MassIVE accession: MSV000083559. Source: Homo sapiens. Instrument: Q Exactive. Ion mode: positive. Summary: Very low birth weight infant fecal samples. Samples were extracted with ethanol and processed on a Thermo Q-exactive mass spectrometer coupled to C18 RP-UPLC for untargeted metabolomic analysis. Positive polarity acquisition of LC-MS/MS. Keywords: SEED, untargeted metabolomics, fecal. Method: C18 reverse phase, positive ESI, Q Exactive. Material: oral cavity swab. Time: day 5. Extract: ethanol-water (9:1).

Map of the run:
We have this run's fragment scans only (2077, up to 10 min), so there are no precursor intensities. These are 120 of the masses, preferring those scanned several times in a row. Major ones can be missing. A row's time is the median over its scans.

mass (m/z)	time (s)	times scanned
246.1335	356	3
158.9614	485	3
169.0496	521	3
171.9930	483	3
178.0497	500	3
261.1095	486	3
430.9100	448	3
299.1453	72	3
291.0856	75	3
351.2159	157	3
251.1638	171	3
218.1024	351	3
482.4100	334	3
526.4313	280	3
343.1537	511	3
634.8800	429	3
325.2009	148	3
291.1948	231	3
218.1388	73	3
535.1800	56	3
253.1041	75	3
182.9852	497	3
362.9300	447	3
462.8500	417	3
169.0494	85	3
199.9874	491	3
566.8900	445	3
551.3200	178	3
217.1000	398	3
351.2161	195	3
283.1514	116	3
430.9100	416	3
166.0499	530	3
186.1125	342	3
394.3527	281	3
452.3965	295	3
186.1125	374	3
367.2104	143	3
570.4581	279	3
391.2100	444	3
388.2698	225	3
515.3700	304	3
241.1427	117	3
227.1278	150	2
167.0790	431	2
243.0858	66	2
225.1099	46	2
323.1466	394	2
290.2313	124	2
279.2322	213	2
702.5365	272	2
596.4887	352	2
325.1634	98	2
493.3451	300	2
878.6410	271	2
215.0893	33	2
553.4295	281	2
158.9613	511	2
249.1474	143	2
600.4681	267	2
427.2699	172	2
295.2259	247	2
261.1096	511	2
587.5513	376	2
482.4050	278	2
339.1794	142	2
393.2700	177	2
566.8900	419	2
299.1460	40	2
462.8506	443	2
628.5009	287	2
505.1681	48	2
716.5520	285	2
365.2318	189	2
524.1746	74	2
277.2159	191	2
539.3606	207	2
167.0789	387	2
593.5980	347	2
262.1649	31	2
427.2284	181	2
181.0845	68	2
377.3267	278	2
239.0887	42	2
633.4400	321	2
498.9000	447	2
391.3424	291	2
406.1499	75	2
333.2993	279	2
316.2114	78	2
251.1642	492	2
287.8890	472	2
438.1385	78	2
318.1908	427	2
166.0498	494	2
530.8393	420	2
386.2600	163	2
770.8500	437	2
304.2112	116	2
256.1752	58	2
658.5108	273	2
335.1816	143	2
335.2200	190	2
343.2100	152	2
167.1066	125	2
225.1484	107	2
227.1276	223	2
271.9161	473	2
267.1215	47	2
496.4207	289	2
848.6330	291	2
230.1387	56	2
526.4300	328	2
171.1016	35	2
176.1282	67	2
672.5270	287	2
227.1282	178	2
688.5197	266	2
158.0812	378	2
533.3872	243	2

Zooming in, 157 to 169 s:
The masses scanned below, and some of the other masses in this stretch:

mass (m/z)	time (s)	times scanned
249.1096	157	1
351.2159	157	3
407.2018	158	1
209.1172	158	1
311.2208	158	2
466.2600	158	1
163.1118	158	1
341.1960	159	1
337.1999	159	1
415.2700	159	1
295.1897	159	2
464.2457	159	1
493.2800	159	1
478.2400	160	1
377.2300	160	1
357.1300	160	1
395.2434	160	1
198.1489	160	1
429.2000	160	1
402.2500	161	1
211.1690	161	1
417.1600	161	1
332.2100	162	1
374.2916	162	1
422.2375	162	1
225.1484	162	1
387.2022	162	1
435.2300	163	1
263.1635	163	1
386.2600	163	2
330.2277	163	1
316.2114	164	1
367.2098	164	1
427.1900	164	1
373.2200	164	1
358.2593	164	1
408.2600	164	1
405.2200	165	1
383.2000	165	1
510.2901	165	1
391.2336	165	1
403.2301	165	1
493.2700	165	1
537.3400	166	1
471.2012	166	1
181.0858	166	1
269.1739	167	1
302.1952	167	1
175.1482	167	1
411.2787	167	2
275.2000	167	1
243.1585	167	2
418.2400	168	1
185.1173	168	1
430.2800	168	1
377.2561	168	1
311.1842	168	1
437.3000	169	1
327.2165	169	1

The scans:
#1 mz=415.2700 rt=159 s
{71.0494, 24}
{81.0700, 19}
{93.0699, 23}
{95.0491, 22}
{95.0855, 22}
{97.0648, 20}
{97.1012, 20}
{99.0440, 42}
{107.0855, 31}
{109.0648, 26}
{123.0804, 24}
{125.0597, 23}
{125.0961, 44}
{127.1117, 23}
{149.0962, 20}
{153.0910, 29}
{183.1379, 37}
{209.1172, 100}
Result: Best ion formula, uncertain: C22H39O7+. This spectrum alone may not be enough to confirm it.
Peaks:
- 71.0494 C4H7O+
- 81.0700 C6H9+
- 93.0699 C7H9+
- 95.0491 C6H7O+
- 95.0855 C7H11+
- 97.0648 C6H9O+
- 97.1012 C7H13+
- 99.0440 C5H7O2+
- 107.0855 C8H11+
- 109.0648 C7H9O+
- 125.0597 C7H9O2+
- 127.1117 C8H15O+
- 153.0910 C9H13O2+
- 183.1379 C11H19O2+
- 209.1172 C12H17O3+

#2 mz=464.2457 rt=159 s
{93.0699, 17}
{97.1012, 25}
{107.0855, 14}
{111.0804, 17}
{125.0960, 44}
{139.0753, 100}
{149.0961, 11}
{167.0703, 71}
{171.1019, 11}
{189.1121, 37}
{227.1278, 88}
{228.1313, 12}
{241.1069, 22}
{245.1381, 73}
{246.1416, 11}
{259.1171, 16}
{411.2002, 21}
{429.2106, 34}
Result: Best ion formula, uncertain: C21H38NO10+.
Peaks:
- 93.0699 C7H9+
- 97.1012 C7H13+
- 107.0855 C8H11+
- 111.0804 C7H11O+
- 139.0753 C8H11O2+
- 167.0703 C9H11O3+
- 171.1019 C9H15O3+
- 189.1121 C9H17O4+
- 227.1278 C12H19O4+
- 241.1069 C12H17O5+
- 245.1381 C12H21O5+
- 259.1171 C12H19O6+
- 411.2002 C21H31O8+ (2 H2O + NH3 lost)
- 429.2106 C21H33O9+ (H2O + NH3 lost)

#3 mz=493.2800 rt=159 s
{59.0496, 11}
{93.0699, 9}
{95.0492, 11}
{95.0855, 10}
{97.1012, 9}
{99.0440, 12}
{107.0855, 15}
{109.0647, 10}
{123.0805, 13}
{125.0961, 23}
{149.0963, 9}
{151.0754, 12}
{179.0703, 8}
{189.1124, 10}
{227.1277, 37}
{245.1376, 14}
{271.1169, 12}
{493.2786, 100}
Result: Best ion formula, uncertain: C27H41O8+.
Peaks:
- 59.0496 C3H7O+
- 93.0699 C7H9+
- 95.0492 C6H7O+
- 95.0855 C7H11+
- 97.1012 C7H13+
- 99.0440 C5H7O2+
- 107.0855 C8H11+
- 109.0647 C7H9O+
- 151.0754 C9H11O2+
- 179.0703 C10H11O3+
- 189.1124 C9H17O4+
- 227.1277 C12H19O4+
- 245.1376 C12H21O5+
- 271.1169 C13H19O6+
- 493.2786 precursor

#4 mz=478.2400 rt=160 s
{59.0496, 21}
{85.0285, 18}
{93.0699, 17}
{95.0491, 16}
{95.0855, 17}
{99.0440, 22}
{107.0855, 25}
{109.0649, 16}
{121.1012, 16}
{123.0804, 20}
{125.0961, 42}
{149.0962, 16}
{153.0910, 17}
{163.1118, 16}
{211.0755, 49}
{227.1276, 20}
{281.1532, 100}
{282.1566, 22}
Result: Ion C25H36NO8+, likely [M+NH4]+ of C25H32O8; structure open.
Peaks:
- 59.0496 C3H7O+
- 85.0285 C4H5O2+
- 93.0699 C7H9+
- 95.0491 C6H7O+
- 95.0855 C7H11+
- 99.0440 C5H7O2+
- 107.0855 C8H11+
- 109.0649 C7H9O+
- 153.0910 C9H13O2+
- 163.1118 C11H15O+
- 211.0755 C14H11O2+
- 227.1276 C12H19O4+
- 281.1532 C19H21O2+ (C6H15NO6 lost)

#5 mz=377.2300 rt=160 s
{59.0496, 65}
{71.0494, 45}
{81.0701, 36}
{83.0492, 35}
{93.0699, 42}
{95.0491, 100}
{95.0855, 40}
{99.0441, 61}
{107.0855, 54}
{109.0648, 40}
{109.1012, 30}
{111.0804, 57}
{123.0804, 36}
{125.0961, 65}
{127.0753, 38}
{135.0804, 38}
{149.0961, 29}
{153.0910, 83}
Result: Best ion formula, uncertain: C22H33O5+. Another ion of the same compound would help confirm this.
Peaks:
- 59.0496 C3H7O+
- 71.0494 C4H7O+
- 81.0701 C6H9+
- 83.0492 C5H7O+
- 93.0699 C7H9+
- 95.0491 C6H7O+
- 95.0855 C7H11+
- 99.0441 C5H7O2+
- 107.0855 C8H11+
- 109.0648 C7H9O+
- 109.1012 C8H13+
- 111.0804 C7H11O+
- 127.0753 C7H11O2+
- 153.0910 C9H13O2+

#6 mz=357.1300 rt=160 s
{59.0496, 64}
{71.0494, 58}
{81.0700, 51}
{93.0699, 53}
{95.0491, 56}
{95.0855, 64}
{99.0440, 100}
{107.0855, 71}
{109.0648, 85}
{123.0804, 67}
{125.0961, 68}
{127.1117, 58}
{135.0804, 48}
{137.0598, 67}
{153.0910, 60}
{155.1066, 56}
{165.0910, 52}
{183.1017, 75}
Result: Best ion formula, uncertain: C18H22NaO6+.
Peaks:
- 59.0496 C3H7O+
- 71.0494 C4H7O+
- 81.0700 C6H9+
- 93.0699 C7H9+
- 95.0491 C6H7O+
- 95.0855 C7H11+
- 99.0440 C5H7O2+
- 107.0855 C8H11+
- 109.0648 C7H9O+
- 127.1117 C8H15O+
- 137.0598 C8H9O2+
- 153.0910 C9H13O2+
- 155.1066 C9H15O2+
- 165.0910 C10H13O2+ (C8H9NaO4 lost)
- 183.1017 C10H15O3+ (C8H7NaO3 lost)

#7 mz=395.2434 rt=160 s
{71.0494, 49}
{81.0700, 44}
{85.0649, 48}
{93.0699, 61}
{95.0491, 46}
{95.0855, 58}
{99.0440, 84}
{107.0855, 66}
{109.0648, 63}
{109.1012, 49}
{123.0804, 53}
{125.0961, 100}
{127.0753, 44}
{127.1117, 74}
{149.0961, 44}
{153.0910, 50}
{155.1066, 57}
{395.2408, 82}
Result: Best ion formula, uncertain: C22H35O6+.
Chance of each structure for C22H34O6 [M+H]+:
- CC1(C)OC2(CCC(C)(C3CCC(C4(C)CCC(=O)O4)O3)O2)C2(C)CCC1O2 (23%)
- none of these (77%)
Peaks:
- 71.0494 C4H7O+
- 81.0700 C6H9+
- 85.0649 C5H9O+
- 93.0699 C7H9+
- 95.0491 C6H7O+
- 95.0855 C7H11+
- 99.0440 C5H7O2+
- 107.0855 C8H11+
- 109.0648 C7H9O+
- 109.1012 C8H13+
- 127.0753 C7H11O2+
- 127.1117 C8H15O+
- 153.0910 C9H13O2+
- 155.1066 C9H15O2+
- 395.2408 precursor

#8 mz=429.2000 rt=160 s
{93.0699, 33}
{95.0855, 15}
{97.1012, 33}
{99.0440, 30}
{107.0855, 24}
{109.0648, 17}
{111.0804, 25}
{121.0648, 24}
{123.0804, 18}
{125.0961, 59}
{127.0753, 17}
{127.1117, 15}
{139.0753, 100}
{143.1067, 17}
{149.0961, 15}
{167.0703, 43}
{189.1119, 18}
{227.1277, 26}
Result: By mass alone: 143.1067 C8H15O2+, 127.1117 C8H15O+, 109.0648 C7H9O+, 107.0855 C8H11+, 97.1012 C7H13+, 95.0855 C7H11+, 93.0699 C7H9+.

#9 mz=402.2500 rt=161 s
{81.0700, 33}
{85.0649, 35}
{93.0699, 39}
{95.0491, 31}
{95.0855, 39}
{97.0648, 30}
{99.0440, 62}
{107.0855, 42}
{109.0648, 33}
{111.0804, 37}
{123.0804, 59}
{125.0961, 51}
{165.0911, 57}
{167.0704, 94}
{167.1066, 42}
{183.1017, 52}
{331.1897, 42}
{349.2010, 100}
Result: Best ion formula, uncertain: C20H36NO7+.
Peaks:
- 81.0700 C6H9+
- 85.0649 C5H9O+
- 93.0699 C7H9+
- 95.0491 C6H7O+
- 95.0855 C7H11+
- 97.0648 C6H9O+
- 99.0440 C5H7O2+
- 107.0855 C8H11+
- 109.0648 C7H9O+
- 111.0804 C7H11O+
- 165.0911 C10H13O2+
- 167.0704 C9H11O3+
- 167.1066 C10H15O2+
- 183.1017 C10H15O3+
- 331.1897 C20H27O4+
- 349.2010 C20H29O5+ (2 H2O + NH3 lost)

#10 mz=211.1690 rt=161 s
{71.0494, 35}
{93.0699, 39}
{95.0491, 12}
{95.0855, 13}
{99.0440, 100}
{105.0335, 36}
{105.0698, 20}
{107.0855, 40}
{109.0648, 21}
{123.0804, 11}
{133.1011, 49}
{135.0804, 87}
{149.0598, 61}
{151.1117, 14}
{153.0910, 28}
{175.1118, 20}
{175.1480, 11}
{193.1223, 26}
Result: Ion C13H23O2+, likely [M+H]+ of C13H22O2; structure open.
Peaks:
- 71.0494 C4H7O+ (C9H16O lost)
- 93.0699 C7H9+ (C6H14O2 lost)
- 95.0491 C6H7O+ (C7H16O lost)
- 95.0855 C7H11+ (C6H12O2 lost)
- 99.0440 C5H7O2+ (C8H16 lost)
- 105.0698 C8H9+
- 107.0855 C8H11+ (C5H12O2 lost)
- 109.0648 C7H9O+ (C6H14O lost)
- 151.1117 C10H15O+ (C3H8O lost)
- 153.0910 C9H13O2+ (C4H10 lost)
- 175.1480 C13H19+ (2 H2O lost)

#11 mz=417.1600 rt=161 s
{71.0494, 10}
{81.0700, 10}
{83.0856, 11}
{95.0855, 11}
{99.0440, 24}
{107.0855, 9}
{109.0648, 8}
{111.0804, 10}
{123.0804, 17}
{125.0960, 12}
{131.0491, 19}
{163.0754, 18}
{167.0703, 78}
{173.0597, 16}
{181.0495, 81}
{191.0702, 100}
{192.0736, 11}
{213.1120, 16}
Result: By mass alone: 109.0648 C7H9O+, 107.0855 C8H11+, 95.0855 C7H11+, 83.0856 C6H11+, 81.0700 C6H9+, 71.0494 C4H7O+.

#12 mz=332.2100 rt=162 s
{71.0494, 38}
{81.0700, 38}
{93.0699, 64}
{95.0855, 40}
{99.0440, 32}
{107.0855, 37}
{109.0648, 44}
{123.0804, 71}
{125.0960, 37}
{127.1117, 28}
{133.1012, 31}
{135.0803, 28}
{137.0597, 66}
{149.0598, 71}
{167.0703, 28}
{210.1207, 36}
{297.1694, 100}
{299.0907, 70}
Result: By mass alone: 109.0648 C7H9O+, 107.0855 C8H11+, 99.0440 C5H7O2+, 95.0855 C7H11+, 93.0699 C7H9+, 81.0700 C6H9+, 71.0494 C4H7O+.

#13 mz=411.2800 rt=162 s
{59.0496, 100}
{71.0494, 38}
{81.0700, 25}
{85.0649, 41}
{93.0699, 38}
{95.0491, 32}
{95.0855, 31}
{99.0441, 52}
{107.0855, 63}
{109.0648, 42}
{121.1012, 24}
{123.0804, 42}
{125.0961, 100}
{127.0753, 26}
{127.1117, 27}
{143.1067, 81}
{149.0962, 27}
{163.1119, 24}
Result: By mass alone: 163.1119 C11H15O+, 143.1067 C8H15O2+, 109.0648 C7H9O+, 107.0855 C8H11+, 99.0441 C5H7O2+, 95.0855 C7H11+, 93.0699 C7H9+, 85.0649 C5H9O+, 81.0700 C6H9+, 71.0494 C4H7O+, 59.0496 C3H7O+.

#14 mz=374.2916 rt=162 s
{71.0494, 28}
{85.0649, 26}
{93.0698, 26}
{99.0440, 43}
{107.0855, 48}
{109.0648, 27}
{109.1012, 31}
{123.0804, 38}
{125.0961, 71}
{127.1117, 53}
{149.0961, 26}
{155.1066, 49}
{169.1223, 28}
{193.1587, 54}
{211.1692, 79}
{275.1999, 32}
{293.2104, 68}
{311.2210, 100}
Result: Ion C20H40NO5+, likely [M+NH4]+ of C20H36O5; structure open. A better scan would help confirm this.
Peaks:
- 71.0494 C4H7O+
- 85.0649 C5H9O+
- 93.0698 C7H9+
- 99.0440 C5H7O2+
- 107.0855 C8H11+
- 109.0648 C7H9O+
- 109.1012 C8H13+
- 127.1117 C8H15O+
- 155.1066 C9H15O2+
- 169.1223 C10H17O2+
- 193.1587 C13H21O+
- 211.1692 C13H23O2+ (C7H17NO3 lost)
- 275.1999 C18H27O2+
- 293.2104 C18H29O3+
- 311.2210 C18H31O4+

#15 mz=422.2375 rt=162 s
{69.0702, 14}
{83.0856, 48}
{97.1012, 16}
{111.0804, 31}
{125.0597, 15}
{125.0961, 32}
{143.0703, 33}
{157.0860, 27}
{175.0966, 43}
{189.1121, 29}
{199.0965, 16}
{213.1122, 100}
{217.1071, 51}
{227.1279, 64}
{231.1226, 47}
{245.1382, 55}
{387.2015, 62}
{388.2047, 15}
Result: Best ion formula, uncertain: C19H36NO9+.
Peaks:
- 69.0702 C5H9+
- 83.0856 C6H11+
- 97.1012 C7H13+
- 111.0804 C7H11O+
- 125.0597 C7H9O2+
- 143.0703 C7H11O3+
- 157.0860 C8H13O3+
- 175.0966 C8H15O4+
- 189.1121 C9H17O4+
- 199.0965 C10H15O4+
- 213.1122 C11H17O4+
- 217.1071 C10H17O5+
- 227.1279 C12H19O4+ (C7H17NO5 lost)
- 231.1226 C11H19O5+ (C8H17NO4 lost)
- 245.1382 C12H21O5+ (C7H15NO4 lost)
- 387.2015 C19H31O8+ (H2O + NH3 lost)

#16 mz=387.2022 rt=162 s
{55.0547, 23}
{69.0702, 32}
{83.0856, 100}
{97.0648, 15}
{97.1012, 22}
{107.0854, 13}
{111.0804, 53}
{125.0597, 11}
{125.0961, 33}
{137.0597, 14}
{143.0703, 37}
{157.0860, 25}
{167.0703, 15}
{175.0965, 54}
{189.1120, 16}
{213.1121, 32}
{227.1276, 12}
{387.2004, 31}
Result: Best ion formula, uncertain: C19H31O8+. A better scan would help confirm this.
Peaks:
- 55.0547 C4H7+
- 69.0702 C5H9+
- 83.0856 C6H11+
- 97.0648 C6H9O+
- 97.1012 C7H13+
- 107.0854 C8H11+
- 111.0804 C7H11O+
- 125.0597 C7H9O2+
- 137.0597 C8H9O2+
- 143.0703 C7H11O3+
- 157.0860 C8H13O3+
- 167.0703 C9H11O3+
- 175.0965 C8H15O4+
- 189.1120 C9H17O4+ (C10H14O4 lost)
- 213.1121 C11H17O4+ (C8H14O4 lost)
- 227.1276 C12H19O4+ (C7H12O4 lost)
- 387.2004 precursor

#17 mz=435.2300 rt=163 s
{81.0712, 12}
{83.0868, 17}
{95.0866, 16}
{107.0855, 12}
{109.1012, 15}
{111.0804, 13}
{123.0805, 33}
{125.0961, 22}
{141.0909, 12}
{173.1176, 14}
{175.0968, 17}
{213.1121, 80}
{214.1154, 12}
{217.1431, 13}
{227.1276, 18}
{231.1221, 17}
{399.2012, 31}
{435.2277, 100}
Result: Best ion formula, uncertain: C26H36KO3+. Another ion of the same compound would help confirm this.

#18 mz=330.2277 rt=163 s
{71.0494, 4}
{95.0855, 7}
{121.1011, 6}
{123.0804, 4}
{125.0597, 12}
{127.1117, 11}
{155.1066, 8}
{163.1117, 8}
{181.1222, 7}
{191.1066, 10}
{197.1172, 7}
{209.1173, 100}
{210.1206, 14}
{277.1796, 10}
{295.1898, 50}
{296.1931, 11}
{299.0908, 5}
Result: Ion C17H32NO5+, likely [M+NH4]+ of C17H28O5; structure open. Much of the strong signal is not assigned to this ion.

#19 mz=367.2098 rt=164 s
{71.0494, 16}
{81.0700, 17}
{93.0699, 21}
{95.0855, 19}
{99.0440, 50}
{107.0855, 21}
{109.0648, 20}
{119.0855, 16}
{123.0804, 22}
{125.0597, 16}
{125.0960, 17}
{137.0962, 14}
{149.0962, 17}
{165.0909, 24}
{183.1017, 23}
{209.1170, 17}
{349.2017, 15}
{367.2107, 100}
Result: Ion C20H31O6+, likely [M+H]+ of C20H30O6; structure open.
Peaks:
- 71.0494 C4H7O+
- 81.0700 C6H9+
- 93.0699 C7H9+
- 95.0855 C7H11+
- 99.0440 C5H7O2+
- 107.0855 C8H11+
- 109.0648 C7H9O+
- 119.0855 C9H11+
- 125.0597 C7H9O2+
- 137.0962 C9H13O+
- 165.0909 C10H13O2+
- 183.1017 C10H15O3+ (C10H16O3 lost)
- 209.1170 C12H17O3+ (C8H14O3 lost)
- 349.2017 C20H29O5+ (H2O lost)
- 367.2107 precursor

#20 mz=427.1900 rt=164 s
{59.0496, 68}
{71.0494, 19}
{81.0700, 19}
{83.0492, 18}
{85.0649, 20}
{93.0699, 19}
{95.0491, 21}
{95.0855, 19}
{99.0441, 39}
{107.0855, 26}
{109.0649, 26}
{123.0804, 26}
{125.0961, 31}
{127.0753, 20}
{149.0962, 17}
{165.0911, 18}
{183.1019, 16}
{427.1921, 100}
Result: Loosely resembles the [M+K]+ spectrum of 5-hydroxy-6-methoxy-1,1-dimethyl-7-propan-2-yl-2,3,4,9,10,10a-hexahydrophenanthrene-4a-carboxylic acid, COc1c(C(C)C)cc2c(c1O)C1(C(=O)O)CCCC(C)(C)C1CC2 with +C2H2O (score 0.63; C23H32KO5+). Candidate ion formulas, none certain: C28H27O4+, score 0.75. If C28H27O4+: assigned ions: 183.1019 C10H15O3+, 165.0911 C10H13O2+, 127.0753 C7H11O2+, 109.0649 C7H9O+, 107.0855 C8H11+, 99.0441 C5H7O2+, 95.0855 C7H11+, 95.0491 C6H7O+, 93.0699 C7H9+, 85.0649 C5H9O+, 83.0492 C5H7O+, 81.0700 C6H9+, 71.0494 C4H7O+, 59.0496 C3H7O+.

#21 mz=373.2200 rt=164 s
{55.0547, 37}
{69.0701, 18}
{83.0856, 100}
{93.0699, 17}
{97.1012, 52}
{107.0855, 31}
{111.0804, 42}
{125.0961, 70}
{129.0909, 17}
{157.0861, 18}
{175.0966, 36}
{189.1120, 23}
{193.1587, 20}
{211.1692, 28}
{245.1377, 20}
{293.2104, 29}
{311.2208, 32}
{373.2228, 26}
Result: Ion C19H33O7+, likely [M+H]+ of C19H32O7; structure open.
Peaks:
- 55.0547 C4H7+
- 69.0701 C5H9+
- 83.0856 C6H11+
- 93.0699 C7H9+
- 97.1012 C7H13+
- 107.0855 C8H11+
- 111.0804 C7H11O+
- 129.0909 C7H13O2+
- 157.0861 C8H13O3+
- 175.0966 C8H15O4+ (C11H18O3 lost)
- 189.1120 C9H17O4+ (C10H16O3 lost)
- 193.1587 C13H21O+ (C6H12O6 lost)
- 211.1692 C13H23O2+ (C6H10O5 lost)
- 245.1377 C12H21O5+ (C7H12O2 lost)
- 293.2104 C18H29O3+ (CH4O4 lost)
- 311.2208 C18H31O4+ (CH2O3 lost)
- 373.2228 precursor

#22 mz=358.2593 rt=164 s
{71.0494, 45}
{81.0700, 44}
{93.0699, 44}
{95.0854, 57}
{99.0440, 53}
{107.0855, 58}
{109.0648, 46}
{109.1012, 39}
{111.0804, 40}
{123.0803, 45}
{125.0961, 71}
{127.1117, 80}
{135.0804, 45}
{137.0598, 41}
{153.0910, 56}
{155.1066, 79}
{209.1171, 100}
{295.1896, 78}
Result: Best ion formula, uncertain: C19H36NO5+.
Peaks:
- 71.0494 C4H7O+
- 81.0700 C6H9+
- 93.0699 C7H9+
- 95.0854 C7H11+
- 99.0440 C5H7O2+
- 107.0855 C8H11+
- 109.0648 C7H9O+
- 109.1012 C8H13+
- 111.0804 C7H11O+
- 127.1117 C8H15O+
- 137.0598 C8H9O2+
- 153.0910 C9H13O2+
- 155.1066 C9H15O2+
- 295.1896 C17H27O4+

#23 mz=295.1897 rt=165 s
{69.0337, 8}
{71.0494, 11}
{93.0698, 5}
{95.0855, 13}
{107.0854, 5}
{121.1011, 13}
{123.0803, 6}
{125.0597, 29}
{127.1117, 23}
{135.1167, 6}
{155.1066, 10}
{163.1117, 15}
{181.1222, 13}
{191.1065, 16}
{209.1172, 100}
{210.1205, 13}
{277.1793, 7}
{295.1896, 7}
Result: Appears at about the same time as scan 18, and the two masses fit one molecule, C17H28O5, as [M+NH4]+ there and [M+H-H2O]+ here. That would make the ion C17H27O4+.
Peaks:
- 69.0337 C4H5O+
- 71.0494 C4H7O+
- 93.0698 C7H9+
- 95.0855 C7H11+
- 107.0854 C8H11+ (C9H16O4 lost)
- 125.0597 C7H9O2+ (C10H18O2 lost)
- 127.1117 C8H15O+ (C9H12O3 lost)
- 135.1167 C10H15+ (C7H12O4 lost)
- 155.1066 C9H15O2+ (C8H12O2 lost)
- 163.1117 C11H15O+ (C6H12O3 lost)
- 181.1222 C11H17O2+ (C6H10O2 lost)
- 191.1065 C12H15O2+ (C5H12O2 lost)
- 209.1172 C12H17O3+ (C5H10O lost)
- 277.1793 C17H25O3+ (H2O lost)
- 295.1896 precursor

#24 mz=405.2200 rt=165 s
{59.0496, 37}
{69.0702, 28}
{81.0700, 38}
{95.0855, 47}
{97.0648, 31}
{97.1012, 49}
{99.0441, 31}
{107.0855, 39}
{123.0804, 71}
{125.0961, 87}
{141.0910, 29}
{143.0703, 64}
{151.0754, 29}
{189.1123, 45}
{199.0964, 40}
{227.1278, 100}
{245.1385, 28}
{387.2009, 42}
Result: By mass alone: 143.0703 C7H11O3+, 107.0855 C8H11+, 99.0441 C5H7O2+, 97.1012 C7H13+, 97.0648 C6H9O+, 95.0855 C7H11+, 81.0700 C6H9+, 69.0702 C5H9+, 59.0496 C3H7O+.

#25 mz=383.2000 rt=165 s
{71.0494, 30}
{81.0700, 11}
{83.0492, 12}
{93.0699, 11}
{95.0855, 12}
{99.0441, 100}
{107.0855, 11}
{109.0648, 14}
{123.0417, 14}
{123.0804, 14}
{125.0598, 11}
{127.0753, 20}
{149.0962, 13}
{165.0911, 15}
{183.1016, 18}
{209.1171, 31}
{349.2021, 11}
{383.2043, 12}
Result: Candidate ion formulas, none certain: C19H31N2O4S+, score 0.30. By mass alone: 125.0598 C7H9O2+, 109.0648 C7H9O+, 107.0855 C8H11+, 99.0441 C5H7O2+, 95.0855 C7H11+, 93.0699 C7H9+, 83.0492 C5H7O+, 81.0700 C6H9+, 71.0494 C4H7O+.

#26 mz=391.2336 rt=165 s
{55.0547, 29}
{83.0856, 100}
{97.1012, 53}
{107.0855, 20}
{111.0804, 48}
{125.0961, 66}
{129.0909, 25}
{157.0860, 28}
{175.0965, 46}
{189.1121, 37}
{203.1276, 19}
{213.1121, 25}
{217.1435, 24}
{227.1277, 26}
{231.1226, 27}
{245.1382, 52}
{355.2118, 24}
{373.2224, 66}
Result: Best ion formula, uncertain: C19H35O8+.
Peaks:
- 55.0547 C4H7+
- 83.0856 C6H11+
- 97.1012 C7H13+
- 107.0855 C8H11+
- 111.0804 C7H11O+
- 129.0909 C7H13O2+
- 157.0860 C8H13O3+
- 175.0965 C8H15O4+
- 189.1121 C9H17O4+
- 203.1276 C10H19O4+ (C9H16O4 lost)
- 213.1121 C11H17O4+ (C8H18O4 lost)
- 217.1435 C11H21O4+ (C8H14O4 lost)
- 227.1277 C12H19O4+ (C7H16O4 lost)
- 231.1226 C11H19O5+ (C8H16O3 lost)
- 245.1382 C12H21O5+ (C7H14O3 lost)
- 355.2118 C19H31O6+ (2 H2O lost)
- 373.2224 C19H33O7+ (H2O lost)

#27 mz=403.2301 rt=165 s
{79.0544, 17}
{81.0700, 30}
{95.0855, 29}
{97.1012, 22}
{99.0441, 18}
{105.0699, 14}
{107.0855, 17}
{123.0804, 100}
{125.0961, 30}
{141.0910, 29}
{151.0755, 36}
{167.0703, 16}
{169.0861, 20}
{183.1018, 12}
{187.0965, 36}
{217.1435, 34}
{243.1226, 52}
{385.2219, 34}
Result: Best ion formula, uncertain: C20H35O8+. Another ion of the same compound would help confirm this.
Peaks:
- 79.0544 C6H7+
- 81.0700 C6H9+
- 95.0855 C7H11+
- 97.1012 C7H13+
- 99.0441 C5H7O2+
- 105.0699 C8H9+
- 107.0855 C8H11+
- 141.0910 C8H13O2+
- 151.0755 C9H11O2+
- 167.0703 C9H11O3+
- 169.0861 C9H13O3+
- 183.1018 C10H15O3+
- 187.0965 C9H15O4+
- 217.1435 C11H21O4+ (C9H14O4 lost)
- 243.1226 C12H19O5+ (C8H16O3 lost)
- 385.2219 C20H33O7+ (H2O lost)

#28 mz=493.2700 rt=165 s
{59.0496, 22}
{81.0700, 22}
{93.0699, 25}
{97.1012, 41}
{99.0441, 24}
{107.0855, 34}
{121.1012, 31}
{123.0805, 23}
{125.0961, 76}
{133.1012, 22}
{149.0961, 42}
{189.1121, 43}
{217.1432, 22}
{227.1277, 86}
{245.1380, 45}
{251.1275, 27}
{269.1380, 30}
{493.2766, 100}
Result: Candidate ion formulas, none certain: C29H37N2O5+, score 0.51. Top candidate: [M+H]+ of C29H36N2O5. If C29H37N2O5+: assigned product ions: 269.1380 C14H21O5+, 251.1275 C14H19O4+, 245.1380 C12H21O5+, 227.1277 C12H19O4+, 217.1432 C11H21O4+, 189.1121 C9H17O4+, 107.0855 C8H11+, 99.0441 C5H7O2+, 97.1012 C7H13+, 93.0699 C7H9+, 81.0700 C6H9+, 59.0496 C3H7O+.

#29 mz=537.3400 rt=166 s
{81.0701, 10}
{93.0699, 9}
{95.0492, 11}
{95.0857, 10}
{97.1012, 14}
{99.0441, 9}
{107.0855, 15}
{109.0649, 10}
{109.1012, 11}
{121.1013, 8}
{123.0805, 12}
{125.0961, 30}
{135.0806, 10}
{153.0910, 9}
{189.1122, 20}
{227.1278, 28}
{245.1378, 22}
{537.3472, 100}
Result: Candidate ion formulas, none certain: C30H49O8+, score 0.39. By mass alone: 109.1012 C8H13+, 109.0649 C7H9O+, 107.0855 C8H11+, 99.0441 C5H7O2+, 97.1012 C7H13+, 95.0857 C7H11+, 95.0492 C6H7O+, 93.0699 C7H9+, 81.0701 C6H9+.

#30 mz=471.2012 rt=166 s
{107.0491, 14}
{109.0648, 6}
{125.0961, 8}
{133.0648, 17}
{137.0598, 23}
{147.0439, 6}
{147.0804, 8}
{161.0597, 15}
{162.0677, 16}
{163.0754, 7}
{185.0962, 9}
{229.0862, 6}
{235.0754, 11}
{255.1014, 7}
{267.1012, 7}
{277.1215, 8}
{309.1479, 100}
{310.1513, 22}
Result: Best ion formula, uncertain: C26H31O8+.
Peaks:
- 107.0491 C7H7O+
- 109.0648 C7H9O+
- 133.0648 C9H9O+
- 137.0598 C8H9O2+
- 147.0439 C9H7O2+
- 147.0804 C10H11O+
- 161.0597 C10H9O2+
- 162.0677 C10H10O2+•
- 163.0754 C10H11O2+
- 185.0962 C13H13O+
- 229.0862 C14H13O3+
- 235.0754 C16H11O2+
- 255.1014 C16H15O3+
- 267.1012 C17H15O3+
- 277.1215 C19H17O2+ (C7H14O6 lost)
- 309.1479 C20H21O3+ (C6H10O5 lost)

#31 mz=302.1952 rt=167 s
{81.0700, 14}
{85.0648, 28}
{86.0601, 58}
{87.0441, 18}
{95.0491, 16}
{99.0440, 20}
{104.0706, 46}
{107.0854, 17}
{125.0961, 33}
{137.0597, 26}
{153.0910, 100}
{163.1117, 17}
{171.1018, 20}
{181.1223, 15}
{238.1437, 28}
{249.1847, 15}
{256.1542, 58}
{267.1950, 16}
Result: Ion C15H28NO5+, likely [M+H]+ of C15H27NO5; structure open.
Peaks:
- 81.0700 C6H9+
- 85.0648 C5H9O+
- 86.0601 C4H8NO+
- 87.0441 C4H7O2+
- 95.0491 C6H7O+
- 99.0440 C5H7O2+
- 104.0706 C4H10NO2+ (C11H18O3 lost)
- 107.0854 C8H11+ (C7H17NO5 lost)
- 137.0597 C8H9O2+
- 153.0910 C9H13O2+ (C6H15NO3 lost)
- 163.1117 C11H15O+
- 171.1018 C9H15O3+ (C6H13NO2 lost)
- 181.1223 C11H17O2+ (C4H11NO3 lost)
- 238.1437 C13H20NO3+
- 256.1542 C13H22NO4+ (C2H6O lost)

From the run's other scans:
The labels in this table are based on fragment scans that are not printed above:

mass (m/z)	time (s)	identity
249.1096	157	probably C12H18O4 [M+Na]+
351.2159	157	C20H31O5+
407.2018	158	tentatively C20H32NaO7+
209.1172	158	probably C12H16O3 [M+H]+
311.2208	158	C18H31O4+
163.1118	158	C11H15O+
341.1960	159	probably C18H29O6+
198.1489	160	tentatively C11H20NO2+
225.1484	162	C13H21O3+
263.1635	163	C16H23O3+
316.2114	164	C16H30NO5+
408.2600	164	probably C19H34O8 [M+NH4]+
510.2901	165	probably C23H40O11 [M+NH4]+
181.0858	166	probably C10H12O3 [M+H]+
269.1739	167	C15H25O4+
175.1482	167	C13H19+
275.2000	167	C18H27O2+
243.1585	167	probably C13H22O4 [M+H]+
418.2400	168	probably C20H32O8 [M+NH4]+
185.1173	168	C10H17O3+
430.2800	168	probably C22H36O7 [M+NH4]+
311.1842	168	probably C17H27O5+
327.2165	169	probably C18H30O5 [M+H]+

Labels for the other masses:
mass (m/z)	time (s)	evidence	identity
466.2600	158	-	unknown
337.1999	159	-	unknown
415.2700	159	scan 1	tentatively C22H39O7+
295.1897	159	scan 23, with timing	probably [M+H-H2O]+ of the molecule that gives 330.2277 (C17H28O5)
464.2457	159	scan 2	tentatively C21H38NO10+
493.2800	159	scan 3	tentatively C27H41O8+
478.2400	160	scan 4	probably C25H32O8 [M+NH4]+
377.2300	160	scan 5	tentatively C22H33O5+
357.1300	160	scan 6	tentatively C18H22NaO6+
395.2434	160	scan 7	tentatively C22H35O6+
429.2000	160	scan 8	unknown
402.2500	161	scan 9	tentatively C20H36NO7+
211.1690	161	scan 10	probably C13H22O2 [M+H]+
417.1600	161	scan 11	unknown
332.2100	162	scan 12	unknown
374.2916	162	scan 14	probably C20H36O5 [M+NH4]+
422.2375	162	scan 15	tentatively C19H36NO9+
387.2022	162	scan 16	tentatively C19H31O8+
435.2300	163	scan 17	tentatively C26H36KO3+
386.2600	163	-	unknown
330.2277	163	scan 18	probably C17H28O5 [M+NH4]+ (the spectrum may be mixed)
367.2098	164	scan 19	probably C20H30O6 [M+H]+
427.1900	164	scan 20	unknown
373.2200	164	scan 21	probably C19H32O7 [M+H]+
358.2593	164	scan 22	tentatively C19H36NO5+
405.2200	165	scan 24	unknown
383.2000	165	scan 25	unknown
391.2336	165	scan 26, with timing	probably [M+H]+ of the molecule that gives 408.2600 (C19H34O8)
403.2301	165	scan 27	tentatively C20H35O8+
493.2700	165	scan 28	unknown
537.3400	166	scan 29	unknown
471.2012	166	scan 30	tentatively C26H31O8+
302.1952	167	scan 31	probably C15H27NO5 [M+H]+
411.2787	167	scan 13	unknown
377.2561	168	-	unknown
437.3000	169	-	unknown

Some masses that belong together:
- At 163 s, 2 masses probably come from one molecule, C17H28O5: 330.2277 [M+NH4]+ and 295.1897 [M+H-H2O]+.
- At 164 s, 2 masses probably come from one molecule, C19H34O8: 408.2600 [M+NH4]+ and 391.2336 [M+H]+.